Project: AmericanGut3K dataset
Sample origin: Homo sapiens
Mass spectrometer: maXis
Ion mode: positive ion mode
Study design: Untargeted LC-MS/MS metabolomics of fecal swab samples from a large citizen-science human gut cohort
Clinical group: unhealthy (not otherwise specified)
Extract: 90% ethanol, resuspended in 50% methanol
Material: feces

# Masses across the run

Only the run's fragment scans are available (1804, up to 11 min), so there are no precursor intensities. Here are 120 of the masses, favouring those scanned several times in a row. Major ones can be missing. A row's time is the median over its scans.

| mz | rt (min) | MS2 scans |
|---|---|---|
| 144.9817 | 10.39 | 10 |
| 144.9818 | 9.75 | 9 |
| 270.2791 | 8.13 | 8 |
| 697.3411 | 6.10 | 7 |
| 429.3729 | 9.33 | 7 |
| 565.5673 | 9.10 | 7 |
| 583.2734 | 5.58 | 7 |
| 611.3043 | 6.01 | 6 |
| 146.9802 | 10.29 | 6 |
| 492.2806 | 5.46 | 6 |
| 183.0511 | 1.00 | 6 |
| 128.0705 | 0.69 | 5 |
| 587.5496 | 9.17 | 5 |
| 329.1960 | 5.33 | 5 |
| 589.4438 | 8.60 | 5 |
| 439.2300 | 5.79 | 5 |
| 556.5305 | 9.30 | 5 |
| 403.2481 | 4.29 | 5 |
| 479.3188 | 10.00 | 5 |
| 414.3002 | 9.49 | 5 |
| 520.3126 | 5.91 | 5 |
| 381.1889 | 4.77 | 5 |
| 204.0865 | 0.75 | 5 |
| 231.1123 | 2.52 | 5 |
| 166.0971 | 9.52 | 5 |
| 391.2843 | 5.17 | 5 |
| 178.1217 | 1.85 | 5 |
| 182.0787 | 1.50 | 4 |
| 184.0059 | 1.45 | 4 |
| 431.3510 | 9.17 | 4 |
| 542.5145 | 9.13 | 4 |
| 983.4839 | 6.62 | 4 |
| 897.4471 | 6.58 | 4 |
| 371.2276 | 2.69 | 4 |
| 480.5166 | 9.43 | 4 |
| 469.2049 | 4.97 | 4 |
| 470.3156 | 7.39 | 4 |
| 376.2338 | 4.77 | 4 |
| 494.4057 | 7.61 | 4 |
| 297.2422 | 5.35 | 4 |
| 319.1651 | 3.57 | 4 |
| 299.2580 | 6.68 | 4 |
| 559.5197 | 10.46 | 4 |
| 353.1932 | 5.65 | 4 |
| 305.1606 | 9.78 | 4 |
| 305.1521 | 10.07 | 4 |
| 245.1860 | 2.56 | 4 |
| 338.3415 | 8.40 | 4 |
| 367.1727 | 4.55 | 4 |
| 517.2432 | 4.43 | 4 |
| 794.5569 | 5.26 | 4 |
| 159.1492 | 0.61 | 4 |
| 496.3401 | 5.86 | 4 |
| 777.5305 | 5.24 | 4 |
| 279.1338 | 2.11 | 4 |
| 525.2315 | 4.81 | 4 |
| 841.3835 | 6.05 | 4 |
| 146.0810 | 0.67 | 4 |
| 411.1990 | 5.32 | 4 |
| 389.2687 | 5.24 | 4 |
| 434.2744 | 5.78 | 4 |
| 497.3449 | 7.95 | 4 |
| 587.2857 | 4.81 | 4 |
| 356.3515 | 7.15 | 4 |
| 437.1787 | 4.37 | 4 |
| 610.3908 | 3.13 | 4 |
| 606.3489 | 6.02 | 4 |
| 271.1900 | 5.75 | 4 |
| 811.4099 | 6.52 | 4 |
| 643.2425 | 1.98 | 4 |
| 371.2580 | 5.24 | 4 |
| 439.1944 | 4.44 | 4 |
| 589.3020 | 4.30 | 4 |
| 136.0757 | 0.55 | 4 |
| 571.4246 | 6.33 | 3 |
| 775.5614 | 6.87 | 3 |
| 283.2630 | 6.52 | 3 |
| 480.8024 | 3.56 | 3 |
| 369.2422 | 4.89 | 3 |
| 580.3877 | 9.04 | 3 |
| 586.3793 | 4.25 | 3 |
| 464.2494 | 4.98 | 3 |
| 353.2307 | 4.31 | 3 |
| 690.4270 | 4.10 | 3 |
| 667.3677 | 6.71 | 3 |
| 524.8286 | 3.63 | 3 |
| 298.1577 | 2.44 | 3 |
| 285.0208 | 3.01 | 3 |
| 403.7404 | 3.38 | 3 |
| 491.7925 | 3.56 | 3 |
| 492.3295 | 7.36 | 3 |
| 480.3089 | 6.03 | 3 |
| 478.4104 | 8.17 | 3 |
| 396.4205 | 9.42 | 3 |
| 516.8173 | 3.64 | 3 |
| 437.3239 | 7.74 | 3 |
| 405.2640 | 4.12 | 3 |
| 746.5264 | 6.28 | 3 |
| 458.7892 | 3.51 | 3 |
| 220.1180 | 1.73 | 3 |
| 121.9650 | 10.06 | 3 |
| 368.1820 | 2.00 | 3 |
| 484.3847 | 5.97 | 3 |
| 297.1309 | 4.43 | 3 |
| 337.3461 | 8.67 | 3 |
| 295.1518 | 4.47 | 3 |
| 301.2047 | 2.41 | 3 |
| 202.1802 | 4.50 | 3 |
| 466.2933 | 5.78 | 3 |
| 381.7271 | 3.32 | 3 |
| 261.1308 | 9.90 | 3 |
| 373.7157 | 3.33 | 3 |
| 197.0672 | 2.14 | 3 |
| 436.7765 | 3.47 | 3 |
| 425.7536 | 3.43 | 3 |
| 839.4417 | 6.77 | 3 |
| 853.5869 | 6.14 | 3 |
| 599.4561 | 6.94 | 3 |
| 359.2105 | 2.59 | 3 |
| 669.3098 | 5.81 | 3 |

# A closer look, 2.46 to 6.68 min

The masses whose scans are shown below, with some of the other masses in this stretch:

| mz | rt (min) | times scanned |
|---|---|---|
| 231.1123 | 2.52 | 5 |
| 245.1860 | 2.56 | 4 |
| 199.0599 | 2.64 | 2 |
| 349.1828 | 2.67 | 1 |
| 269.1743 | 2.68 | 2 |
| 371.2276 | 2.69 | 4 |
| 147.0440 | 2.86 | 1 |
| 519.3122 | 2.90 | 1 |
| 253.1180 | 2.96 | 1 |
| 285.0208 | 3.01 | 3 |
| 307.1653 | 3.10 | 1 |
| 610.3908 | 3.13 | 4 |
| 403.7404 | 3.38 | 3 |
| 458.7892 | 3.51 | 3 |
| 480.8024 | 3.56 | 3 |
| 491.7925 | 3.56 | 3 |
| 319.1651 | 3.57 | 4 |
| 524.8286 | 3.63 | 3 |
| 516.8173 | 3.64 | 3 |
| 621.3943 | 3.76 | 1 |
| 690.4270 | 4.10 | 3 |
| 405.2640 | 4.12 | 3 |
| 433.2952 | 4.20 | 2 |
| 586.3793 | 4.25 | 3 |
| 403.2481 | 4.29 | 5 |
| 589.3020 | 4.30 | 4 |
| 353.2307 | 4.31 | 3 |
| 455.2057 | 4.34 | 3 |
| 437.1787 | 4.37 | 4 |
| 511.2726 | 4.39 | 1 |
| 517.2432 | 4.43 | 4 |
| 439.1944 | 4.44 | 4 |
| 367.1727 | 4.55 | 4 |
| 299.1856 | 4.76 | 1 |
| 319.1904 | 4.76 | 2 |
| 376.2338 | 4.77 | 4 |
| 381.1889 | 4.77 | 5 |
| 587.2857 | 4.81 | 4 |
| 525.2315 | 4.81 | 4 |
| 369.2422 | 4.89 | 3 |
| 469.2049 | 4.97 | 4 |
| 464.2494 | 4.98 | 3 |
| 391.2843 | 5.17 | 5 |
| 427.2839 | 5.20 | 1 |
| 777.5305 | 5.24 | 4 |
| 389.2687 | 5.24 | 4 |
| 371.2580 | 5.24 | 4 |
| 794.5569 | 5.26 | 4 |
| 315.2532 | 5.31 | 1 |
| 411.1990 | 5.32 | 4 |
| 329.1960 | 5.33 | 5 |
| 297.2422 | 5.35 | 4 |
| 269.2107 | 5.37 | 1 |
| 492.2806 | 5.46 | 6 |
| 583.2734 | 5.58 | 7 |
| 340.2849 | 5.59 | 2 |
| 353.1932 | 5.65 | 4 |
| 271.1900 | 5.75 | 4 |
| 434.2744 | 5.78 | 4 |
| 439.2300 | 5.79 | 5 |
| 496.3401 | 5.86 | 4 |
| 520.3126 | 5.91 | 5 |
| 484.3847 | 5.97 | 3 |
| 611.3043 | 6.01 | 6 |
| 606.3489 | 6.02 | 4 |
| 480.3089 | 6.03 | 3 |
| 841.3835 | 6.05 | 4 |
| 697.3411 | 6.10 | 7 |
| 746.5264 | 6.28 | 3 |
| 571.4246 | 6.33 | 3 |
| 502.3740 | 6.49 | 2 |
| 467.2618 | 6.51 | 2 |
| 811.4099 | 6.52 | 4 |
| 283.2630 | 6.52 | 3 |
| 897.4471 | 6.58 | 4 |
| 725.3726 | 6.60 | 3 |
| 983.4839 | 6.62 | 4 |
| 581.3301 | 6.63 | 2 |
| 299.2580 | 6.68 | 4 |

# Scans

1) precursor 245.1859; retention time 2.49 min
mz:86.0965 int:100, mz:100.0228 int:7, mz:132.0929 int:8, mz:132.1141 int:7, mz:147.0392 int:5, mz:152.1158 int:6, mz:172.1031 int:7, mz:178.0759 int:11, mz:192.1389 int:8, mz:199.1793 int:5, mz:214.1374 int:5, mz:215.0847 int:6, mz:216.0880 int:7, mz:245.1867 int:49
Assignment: C12H25N2O3+; most likely C12H24N2O3 as [M+H]+. No structure assigned. Estimated probability 0.92. Class: Carboxylic acids and derivatives.
Peak formulas, by exact mass:
  86.0965 C5H12N+
  192.1389 C12H18NO+ (loss of 2 H2O + NH3)
  199.1793 C11H23N2O+ (loss of CH2O2)
  245.1867 C12H25N2O3+ precursor
Structure candidates for C12H24N2O3 [M+H]+, most likely first:
  Leucylleucine, CC(C)CC(N)C(=O)NC(CC(C)C)C(=O)O: 15%
  H-Leu-Ile-OH, CCC(C)C(NC(=O)C(N)CC(C)C)C(=O)O: 9%
  H-Ile-Leu-OH, CCC(C)C(N)C(=O)NC(CC(C)C)C(=O)O: 4%
  Isoleucylisoleucine, CCC(C)C(N)C(=O)NC(C(=O)O)C(C)CC: 4%
  none of these: 68%

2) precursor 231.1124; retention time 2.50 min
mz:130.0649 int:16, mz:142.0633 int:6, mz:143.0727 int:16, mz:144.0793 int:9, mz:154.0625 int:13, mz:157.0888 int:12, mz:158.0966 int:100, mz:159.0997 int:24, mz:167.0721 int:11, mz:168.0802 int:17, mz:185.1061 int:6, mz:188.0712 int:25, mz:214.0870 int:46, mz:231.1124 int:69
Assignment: [M+H]+ of C13H14N2O2. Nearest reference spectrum Tetrahydroharman-3-carboxylic acid, CC1NC(C(=O)O)Cc2c1[nH]c1ccccc21; the fit is partial, so an isomer is as likely. (Harmala alkaloids).
Peak formulas, by exact mass:
  130.0649 C9H8N+
  143.0727 C10H9N+•
  157.0888 C11H11N+•
  158.0966 C11H12N+ (loss of C2H3NO2)
  168.0802 C12H10N+ (loss of CH5NO2)
  188.0712 C11H10NO2+ (loss of C2H5N)
  214.0870 C13H12NO2+ (loss of NH3)
  231.1124 C13H15N2O2+ precursor

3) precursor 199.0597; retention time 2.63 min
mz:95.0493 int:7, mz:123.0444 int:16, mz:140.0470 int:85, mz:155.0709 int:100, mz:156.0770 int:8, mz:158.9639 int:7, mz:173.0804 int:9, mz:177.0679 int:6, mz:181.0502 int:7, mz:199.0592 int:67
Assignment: The ion is C9H11O5+. Estimated probability 1.00. Class: Benzene and substituted derivatives.
Peak formulas, by exact mass:
  95.0493 C6H7O+
  123.0444 C7H7O2+ (loss of C2H4O3)
  140.0470 C7H8O3+•
  181.0502 C9H9O4+ (loss of H2O)
  199.0592 C9H11O5+ precursor

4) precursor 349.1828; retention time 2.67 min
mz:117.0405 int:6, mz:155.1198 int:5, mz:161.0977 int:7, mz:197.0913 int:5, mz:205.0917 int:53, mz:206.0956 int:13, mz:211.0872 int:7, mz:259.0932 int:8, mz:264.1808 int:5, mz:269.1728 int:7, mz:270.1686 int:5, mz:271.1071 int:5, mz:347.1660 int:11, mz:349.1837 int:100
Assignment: The ion is C14H30NaO8+. Another ion of the same compound would help confirm this.

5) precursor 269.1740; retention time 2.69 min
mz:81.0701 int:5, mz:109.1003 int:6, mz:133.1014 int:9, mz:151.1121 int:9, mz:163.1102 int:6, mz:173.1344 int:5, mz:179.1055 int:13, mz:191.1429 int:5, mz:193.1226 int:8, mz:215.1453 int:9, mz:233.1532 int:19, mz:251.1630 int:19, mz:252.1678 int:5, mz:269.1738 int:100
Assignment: C15H25O4+; most likely C15H24O4 as [M+H]+. No structure assigned. Estimated probability 0.85.
Peak formulas, by exact mass:
  81.0701 C6H9+
  109.1003 C8H13+
  151.1121 C10H15O+
  179.1055 C11H15O2+ (loss of C4H10O2)
  191.1429 C13H19O+ (loss of C2H6O3)
  193.1226 C12H17O2+ (loss of C3H8O2)
  233.1532 C15H21O2+ (loss of 2 H2O)
  251.1630 C15H23O3+ (loss of H2O)
  269.1738 C15H25O4+ precursor
Structure candidates for C15H24O4 [M+H]+, most likely first:
  Deoxydihydro-artemisinin, CC1CCC2C(C)C(O)OC3OC4(C)CCC1C32O4: 10%
  CC1CCC2C(C)COC3OC4(C)CCC1C32OO4: 3%
  none of these: 87%

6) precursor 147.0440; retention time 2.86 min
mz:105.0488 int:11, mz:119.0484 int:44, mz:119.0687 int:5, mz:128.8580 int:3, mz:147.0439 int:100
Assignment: The ion is C9H7O2+. Estimated probability 1.00.
Peak formulas, by exact mass:
  119.0484 C8H7O+ (loss of CO)
  147.0439 C9H7O2+ precursor

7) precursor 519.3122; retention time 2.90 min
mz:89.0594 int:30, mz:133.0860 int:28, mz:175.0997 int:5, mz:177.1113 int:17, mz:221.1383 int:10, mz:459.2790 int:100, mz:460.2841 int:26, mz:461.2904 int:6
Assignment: Low-mass fragments fit 89.0594 C4H9O2+. Often a marker: 89.0594 (polyethylene glycol unit); isomers are possible. Formula: undetermined. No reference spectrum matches.

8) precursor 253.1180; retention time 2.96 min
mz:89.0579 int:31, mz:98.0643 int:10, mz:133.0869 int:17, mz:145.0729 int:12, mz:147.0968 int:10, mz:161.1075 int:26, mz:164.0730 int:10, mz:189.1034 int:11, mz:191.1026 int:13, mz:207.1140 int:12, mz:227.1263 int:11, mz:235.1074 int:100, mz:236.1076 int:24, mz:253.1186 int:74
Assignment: C12H17N2O4+; most likely C12H16N2O4 as [M+H]+. No structure assigned.

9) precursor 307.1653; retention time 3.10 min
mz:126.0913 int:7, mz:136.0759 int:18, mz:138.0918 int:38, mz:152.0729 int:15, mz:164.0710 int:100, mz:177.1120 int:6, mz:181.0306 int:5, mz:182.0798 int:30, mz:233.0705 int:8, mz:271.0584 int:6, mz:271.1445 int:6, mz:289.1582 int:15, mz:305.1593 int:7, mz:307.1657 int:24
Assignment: The ion is C16H23N2O4+. Estimated probability 0.99.
Peak formulas, by exact mass:
  126.0913 C7H12NO+
  136.0759 C8H10NO+
  138.0918 C8H12NO+
  164.0710 C9H10NO2+
  182.0798 C9H12NO3+
  271.1445 C16H19N2O2+ (loss of 2 H2O)
  307.1657 C16H23N2O4+ precursor

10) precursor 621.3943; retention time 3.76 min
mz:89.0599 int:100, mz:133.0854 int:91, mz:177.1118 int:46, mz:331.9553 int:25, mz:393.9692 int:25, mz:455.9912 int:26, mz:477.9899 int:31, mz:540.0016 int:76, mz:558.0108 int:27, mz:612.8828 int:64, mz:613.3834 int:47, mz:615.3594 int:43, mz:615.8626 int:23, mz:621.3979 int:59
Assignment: Ion formula probably C30H57N2O11+. Another ion of the same compound would help confirm this. Much of the strong signal is not assigned to this ion.

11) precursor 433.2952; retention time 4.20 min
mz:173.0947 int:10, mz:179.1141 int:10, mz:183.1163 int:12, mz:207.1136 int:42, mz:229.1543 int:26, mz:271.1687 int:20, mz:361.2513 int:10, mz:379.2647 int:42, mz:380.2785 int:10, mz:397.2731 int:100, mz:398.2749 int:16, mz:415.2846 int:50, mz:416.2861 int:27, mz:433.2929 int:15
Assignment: The ion is C26H41O5+. Estimated probability 0.99.
Peak formulas, by exact mass:
  173.0947 C12H13O+
  183.1163 C14H15+
  271.1687 C18H23O2+
  361.2513 C26H33O+
  379.2647 C26H35O2+ (loss of 3 H2O)
  397.2731 C26H37O3+ (loss of 2 H2O)
  415.2846 C26H39O4+ (loss of H2O)
  433.2929 C26H41O5+ precursor

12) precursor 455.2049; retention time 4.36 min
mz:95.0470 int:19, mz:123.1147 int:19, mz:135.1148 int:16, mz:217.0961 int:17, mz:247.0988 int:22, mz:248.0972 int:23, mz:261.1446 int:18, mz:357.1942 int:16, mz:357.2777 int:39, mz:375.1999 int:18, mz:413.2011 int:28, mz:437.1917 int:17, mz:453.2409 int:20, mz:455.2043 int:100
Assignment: Ion formula probably C26H31O7+. A better scan would help confirm this. Much of the strong signal is not assigned to this ion.

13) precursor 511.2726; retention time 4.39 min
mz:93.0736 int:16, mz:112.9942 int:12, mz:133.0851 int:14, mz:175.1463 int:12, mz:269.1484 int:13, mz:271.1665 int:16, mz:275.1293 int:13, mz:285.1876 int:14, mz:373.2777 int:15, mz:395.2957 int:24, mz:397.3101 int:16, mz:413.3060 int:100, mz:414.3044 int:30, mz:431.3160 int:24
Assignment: Mass differences fit SO3 to 431.3160. Formula: undetermined. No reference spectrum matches.

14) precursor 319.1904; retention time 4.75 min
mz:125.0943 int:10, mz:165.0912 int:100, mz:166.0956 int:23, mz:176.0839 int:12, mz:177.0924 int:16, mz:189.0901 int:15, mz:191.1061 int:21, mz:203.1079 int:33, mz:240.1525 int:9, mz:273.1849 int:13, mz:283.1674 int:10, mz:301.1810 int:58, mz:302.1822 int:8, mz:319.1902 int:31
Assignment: The ion is C19H27O4+. Estimated probability 0.99.
Peak formulas, by exact mass:
  165.0912 C10H13O2+
  176.0839 C11H12O2+•
  189.0901 C12H13O2+
  191.1061 C12H15O2+
  273.1849 C18H25O2+ (loss of CH2O2)
  283.1674 C19H23O2+ (loss of 2 H2O)
  301.1810 C19H25O3+ (loss of H2O)
  319.1902 C19H27O4+ precursor

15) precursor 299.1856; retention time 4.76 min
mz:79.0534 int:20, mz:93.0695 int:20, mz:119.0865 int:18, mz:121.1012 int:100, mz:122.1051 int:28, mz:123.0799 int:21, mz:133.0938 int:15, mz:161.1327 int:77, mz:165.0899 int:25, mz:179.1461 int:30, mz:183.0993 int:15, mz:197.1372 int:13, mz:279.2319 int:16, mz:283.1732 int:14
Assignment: The ion is C16H27O5+. Estimated probability 0.97.
Peak formulas, by exact mass:
  79.0534 C6H7+
  93.0695 C7H9+
  121.1012 C9H13+
  123.0799 C8H11O+
  161.1327 C12H17+
  165.0899 C10H13O2+
Structure candidates for C16H26O5 [M+H]+, most likely first:
  COC1OC(OC(C)=O)C23OCCC2C(C)CCC3C1C: 15%
  none of these: 85%

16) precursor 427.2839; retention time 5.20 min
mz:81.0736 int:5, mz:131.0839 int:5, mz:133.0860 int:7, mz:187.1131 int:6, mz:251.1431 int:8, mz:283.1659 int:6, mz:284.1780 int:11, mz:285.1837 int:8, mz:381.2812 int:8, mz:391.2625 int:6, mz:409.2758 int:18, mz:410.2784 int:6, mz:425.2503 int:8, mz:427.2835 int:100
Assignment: Ion formula probably C27H39O4+. A better scan would help confirm this.

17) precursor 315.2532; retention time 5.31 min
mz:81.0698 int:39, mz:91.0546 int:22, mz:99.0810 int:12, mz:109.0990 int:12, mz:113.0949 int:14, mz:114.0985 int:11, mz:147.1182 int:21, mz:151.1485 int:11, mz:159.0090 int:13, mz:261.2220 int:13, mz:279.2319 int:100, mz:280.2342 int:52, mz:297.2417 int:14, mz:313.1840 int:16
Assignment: The ion is C18H35O4+. Estimated probability 1.00.
Peak formulas, by exact mass:
  81.0698 C6H9+
  91.0546 C7H7+
  99.0810 C6H11O+
  113.0949 C7H13O+
  151.1485 C11H19+
  261.2220 C18H29O+ (loss of 3 H2O)
  279.2319 C18H31O2+ (loss of 2 H2O)
  297.2417 C18H33O3+ (loss of H2O)

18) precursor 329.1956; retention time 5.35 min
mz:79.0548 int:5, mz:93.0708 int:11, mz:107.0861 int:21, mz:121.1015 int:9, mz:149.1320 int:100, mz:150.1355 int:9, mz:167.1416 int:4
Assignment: C17H29O6+; most likely C17H28O6 as [M+H]+. No structure assigned. Estimated probability 0.90. Class: Carboxylic acids and derivatives.
Peak formulas, by exact mass:
  79.0548 C6H7+
  107.0861 C8H11+
  121.1015 C9H13+
  149.1320 C11H17+
  167.1416 C11H19O+

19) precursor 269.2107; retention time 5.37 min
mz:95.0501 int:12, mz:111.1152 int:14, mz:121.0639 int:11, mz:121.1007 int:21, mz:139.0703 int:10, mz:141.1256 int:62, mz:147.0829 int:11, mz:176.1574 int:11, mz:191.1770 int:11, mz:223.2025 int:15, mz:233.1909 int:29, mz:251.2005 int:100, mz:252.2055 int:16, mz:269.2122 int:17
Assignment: The ion is C16H29O3+. A better scan would help confirm this. Estimated probability 0.91.
Peak formulas, by exact mass:
  121.0639 C8H9O+
  121.1007 C9H13+
  233.1909 C16H25O+ (loss of 2 H2O)
  251.2005 C16H27O2+ (loss of H2O)
  269.2122 C16H29O3+ precursor

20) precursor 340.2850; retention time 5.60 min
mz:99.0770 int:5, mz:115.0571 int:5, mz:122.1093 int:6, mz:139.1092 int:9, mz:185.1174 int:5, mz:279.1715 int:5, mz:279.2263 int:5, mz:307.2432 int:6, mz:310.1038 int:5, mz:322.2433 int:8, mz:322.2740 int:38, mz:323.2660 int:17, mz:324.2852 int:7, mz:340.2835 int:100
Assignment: The ion is C20H38NO3+.

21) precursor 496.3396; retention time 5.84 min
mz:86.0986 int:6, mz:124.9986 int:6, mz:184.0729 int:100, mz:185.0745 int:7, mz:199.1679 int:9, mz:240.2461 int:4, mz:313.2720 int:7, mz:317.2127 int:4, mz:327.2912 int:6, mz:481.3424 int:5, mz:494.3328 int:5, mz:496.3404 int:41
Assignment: The ion is C24H51NO7P+. Estimated probability 0.99. Class: Glycerophospholipids.
Peak formulas, by exact mass:
  124.9986 C2H6O4P+
  184.0729 C5H15NO4P+
  199.1679 C12H23O2+
  313.2720 C19H37O3+
  496.3404 C24H51NO7P+ precursor

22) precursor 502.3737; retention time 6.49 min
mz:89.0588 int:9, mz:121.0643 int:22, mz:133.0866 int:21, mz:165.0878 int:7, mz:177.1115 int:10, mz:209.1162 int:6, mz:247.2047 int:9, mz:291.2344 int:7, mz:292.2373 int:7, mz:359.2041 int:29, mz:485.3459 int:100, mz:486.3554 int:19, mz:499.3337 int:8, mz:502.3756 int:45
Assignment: Ion formula probably C27H52NO7+. Estimated probability 0.57.
Peak formulas, by exact mass:
  121.0643 C8H9O+
  209.1162 C12H17O3+
  247.2047 C17H27O+
  359.2041 C18H31O7+
  485.3459 C27H49O7+ (loss of NH3)
  502.3756 C27H52NO7+ precursor

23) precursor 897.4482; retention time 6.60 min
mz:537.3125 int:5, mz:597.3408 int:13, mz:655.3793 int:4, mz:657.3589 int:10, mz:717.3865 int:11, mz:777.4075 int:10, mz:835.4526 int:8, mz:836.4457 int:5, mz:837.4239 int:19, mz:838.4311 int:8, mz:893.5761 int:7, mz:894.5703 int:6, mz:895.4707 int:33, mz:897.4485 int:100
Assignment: Ion formula probably C43H70NaO18+. A better scan would help confirm this. Estimated probability 0.70.
Peak formulas, by exact mass:
  655.3793 C36H56NaO9+
  657.3589 C35H54NaO10+
  777.4075 C41H61O14+
  836.4457 C42H69NaO15+•
  897.4485 C43H70NaO18+ precursor

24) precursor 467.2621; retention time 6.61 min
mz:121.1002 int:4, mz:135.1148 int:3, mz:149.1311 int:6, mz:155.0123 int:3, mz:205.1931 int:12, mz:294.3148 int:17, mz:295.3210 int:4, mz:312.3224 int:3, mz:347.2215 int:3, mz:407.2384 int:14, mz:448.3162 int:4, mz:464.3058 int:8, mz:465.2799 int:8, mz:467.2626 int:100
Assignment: Ion formula probably C23H40NaO8+. A better scan would help confirm this.

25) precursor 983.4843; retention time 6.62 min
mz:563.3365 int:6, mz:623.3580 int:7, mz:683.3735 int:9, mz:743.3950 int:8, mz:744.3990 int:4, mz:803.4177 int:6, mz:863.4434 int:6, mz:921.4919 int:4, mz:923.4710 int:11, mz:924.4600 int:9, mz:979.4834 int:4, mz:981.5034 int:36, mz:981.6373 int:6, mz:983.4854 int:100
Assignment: Ion formula probably C47H76NaO20+. A better scan would help confirm this.

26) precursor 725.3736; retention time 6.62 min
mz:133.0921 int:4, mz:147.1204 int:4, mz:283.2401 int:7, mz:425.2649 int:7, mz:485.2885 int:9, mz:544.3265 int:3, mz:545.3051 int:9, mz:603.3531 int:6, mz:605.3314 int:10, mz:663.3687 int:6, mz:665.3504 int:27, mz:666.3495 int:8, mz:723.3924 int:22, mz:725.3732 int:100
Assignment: Ion formula probably C35H58NaO14+. A better scan would help confirm this. Estimated probability 0.79.
Peak formulas, by exact mass:
  425.2649 C25H38NaO4+
  485.2885 C27H42NaO6+
  545.3051 C29H46NaO8+
  603.3531 C34H51O9+
  663.3687 C34H56NaO11+ (loss of CH2O3)
  725.3732 C35H58NaO14+ precursor

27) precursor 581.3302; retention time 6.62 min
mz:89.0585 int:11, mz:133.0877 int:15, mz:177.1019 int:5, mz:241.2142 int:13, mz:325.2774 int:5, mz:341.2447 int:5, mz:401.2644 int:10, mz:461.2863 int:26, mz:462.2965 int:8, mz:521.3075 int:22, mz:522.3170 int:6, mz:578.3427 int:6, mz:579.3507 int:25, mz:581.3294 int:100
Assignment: Ion formula probably C31H49O10+. A better scan would help confirm this.

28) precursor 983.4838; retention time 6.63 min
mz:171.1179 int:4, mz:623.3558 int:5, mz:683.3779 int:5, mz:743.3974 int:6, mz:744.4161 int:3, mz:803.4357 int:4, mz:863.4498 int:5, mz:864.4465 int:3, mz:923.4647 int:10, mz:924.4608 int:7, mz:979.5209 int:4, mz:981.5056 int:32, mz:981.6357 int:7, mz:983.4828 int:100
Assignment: Ion formula probably C47H76NaO20+. A better scan would help confirm this.

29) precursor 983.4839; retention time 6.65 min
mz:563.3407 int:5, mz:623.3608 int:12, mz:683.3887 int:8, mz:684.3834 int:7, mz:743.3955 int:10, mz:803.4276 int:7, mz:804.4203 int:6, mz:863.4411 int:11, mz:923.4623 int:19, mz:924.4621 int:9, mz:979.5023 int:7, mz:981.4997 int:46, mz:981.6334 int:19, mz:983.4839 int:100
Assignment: Ion formula probably C47H76NaO20+. A better scan would help confirm this. Estimated probability 0.81.
Peak formulas, by exact mass:
  684.3834 C37H57NaO10+•
  743.3955 C39H60NaO12+
  804.4203 C41H65NaO14+•
  924.4621 C45H73NaO18+•
  983.4839 C47H76NaO20+ precursor

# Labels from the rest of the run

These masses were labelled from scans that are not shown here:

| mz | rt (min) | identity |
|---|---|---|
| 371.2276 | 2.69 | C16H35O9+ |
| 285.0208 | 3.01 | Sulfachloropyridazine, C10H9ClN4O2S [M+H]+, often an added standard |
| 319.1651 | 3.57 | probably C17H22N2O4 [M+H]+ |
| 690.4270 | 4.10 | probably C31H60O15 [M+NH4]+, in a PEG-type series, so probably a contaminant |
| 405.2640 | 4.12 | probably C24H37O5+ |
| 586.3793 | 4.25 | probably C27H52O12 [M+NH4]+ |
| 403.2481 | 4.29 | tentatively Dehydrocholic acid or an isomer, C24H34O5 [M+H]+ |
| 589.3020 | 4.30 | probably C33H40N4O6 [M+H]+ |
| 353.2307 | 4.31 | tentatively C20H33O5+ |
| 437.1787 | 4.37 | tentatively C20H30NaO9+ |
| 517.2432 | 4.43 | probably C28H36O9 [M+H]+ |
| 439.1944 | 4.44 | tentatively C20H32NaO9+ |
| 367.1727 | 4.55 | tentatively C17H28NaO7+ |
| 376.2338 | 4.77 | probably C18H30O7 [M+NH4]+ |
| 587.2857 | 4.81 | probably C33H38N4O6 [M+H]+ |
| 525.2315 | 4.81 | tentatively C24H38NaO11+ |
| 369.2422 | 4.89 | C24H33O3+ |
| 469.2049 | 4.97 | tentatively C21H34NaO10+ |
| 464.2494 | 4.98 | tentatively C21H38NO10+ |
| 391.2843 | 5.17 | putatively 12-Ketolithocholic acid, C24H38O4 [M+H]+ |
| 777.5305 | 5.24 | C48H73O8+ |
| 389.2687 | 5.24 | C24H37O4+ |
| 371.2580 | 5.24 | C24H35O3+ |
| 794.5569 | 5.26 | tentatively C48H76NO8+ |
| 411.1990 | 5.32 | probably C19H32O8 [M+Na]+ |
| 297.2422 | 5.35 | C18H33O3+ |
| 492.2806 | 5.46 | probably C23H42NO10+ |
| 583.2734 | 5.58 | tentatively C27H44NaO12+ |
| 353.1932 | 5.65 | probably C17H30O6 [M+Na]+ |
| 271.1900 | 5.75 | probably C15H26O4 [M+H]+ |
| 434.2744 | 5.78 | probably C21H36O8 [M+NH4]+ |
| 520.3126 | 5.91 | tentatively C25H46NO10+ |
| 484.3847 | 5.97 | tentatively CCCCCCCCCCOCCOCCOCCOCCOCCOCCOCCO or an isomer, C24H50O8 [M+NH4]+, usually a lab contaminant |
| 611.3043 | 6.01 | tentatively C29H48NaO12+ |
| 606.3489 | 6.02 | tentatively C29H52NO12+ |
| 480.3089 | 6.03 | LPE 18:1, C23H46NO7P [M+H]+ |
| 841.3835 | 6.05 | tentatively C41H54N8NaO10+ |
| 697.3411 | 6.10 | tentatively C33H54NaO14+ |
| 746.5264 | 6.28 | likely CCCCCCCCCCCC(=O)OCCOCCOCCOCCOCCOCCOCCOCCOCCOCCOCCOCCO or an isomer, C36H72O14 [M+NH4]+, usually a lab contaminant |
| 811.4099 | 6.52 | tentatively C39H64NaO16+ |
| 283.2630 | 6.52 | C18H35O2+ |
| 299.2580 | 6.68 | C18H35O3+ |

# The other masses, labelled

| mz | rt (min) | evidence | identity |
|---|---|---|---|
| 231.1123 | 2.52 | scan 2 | tentatively Tetrahydroharman-3-carboxylic acid or an isomer, C13H14N2O2 [M+H]+ |
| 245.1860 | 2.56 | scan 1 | probably C12H24N2O3 [M+H]+ |
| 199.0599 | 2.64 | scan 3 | C9H11O5+ |
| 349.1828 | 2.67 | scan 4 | probably C14H30NaO8+ |
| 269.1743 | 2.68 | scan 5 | probably C15H24O4 [M+H]+ |
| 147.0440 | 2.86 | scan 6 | C9H7O2+ |
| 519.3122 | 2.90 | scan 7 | unlabelled |
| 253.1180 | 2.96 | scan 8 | probably C12H16N2O4 [M+H]+ |
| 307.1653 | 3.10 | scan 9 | C16H23N2O4+ |
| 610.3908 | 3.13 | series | likely an ethoxylated polymer, one of a series 44.026 Da apart in neutral mass |
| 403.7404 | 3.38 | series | likely an ethoxylated polymer, one of a series 44.026 Da apart in neutral mass |
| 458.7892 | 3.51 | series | likely an ethoxylated polymer, one of a series 44.026 Da apart in neutral mass |
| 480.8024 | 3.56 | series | likely an ethoxylated polymer, one of a series 44.026 Da apart in neutral mass |
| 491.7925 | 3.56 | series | likely an ethoxylated polymer, one of a series 44.026 Da apart in neutral mass |
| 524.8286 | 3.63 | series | likely an ethoxylated polymer, one of a series 44.026 Da apart in neutral mass |
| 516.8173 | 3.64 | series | likely an ethoxylated polymer, one of a series 44.026 Da apart in neutral mass |
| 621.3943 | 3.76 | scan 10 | tentatively C30H57N2O11+ (the spectrum may be mixed) |
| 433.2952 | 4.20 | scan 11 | C26H41O5+ |
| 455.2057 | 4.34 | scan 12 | tentatively C26H31O7+ (the spectrum may be mixed) |
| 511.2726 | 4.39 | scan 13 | unlabelled |
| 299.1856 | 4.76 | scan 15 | C16H27O5+ |
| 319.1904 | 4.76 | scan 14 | C19H27O4+ |
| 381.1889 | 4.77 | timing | probably [M+Na]+ of the molecule that gives 376.2338 (C18H30O7) |
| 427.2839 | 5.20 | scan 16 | tentatively C27H39O4+ |
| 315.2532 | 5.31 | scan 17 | C18H35O4+ |
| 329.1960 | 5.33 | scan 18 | probably C17H28O6 [M+H]+ |
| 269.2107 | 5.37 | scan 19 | probably C16H29O3+ |
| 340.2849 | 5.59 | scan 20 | probably C20H38NO3+ |
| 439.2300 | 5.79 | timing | probably [M+Na]+ of the molecule that gives 434.2744 (C21H36O8) |
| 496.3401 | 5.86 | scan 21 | C24H51NO7P+ |
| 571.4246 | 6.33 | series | likely an ethoxylated polymer, one of a series 44.026 Da apart in neutral mass |
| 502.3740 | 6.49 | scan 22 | tentatively C27H52NO7+ |
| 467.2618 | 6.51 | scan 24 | tentatively C23H40NaO8+ |
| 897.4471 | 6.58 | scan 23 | tentatively C43H70NaO18+ |
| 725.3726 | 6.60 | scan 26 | tentatively C35H58NaO14+ |
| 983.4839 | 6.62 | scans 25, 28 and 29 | tentatively C47H76NaO20+ |
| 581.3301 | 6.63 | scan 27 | tentatively C31H49O10+ |

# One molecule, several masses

- At 4.77 min, 2 masses probably come from one molecule, C18H30O7: 376.2338 [M+NH4]+ and 381.1889 [M+Na]+.
- At 5.78 min, 2 masses probably come from one molecule, C21H36O8: 434.2744 [M+NH4]+ and 439.2300 [M+Na]+.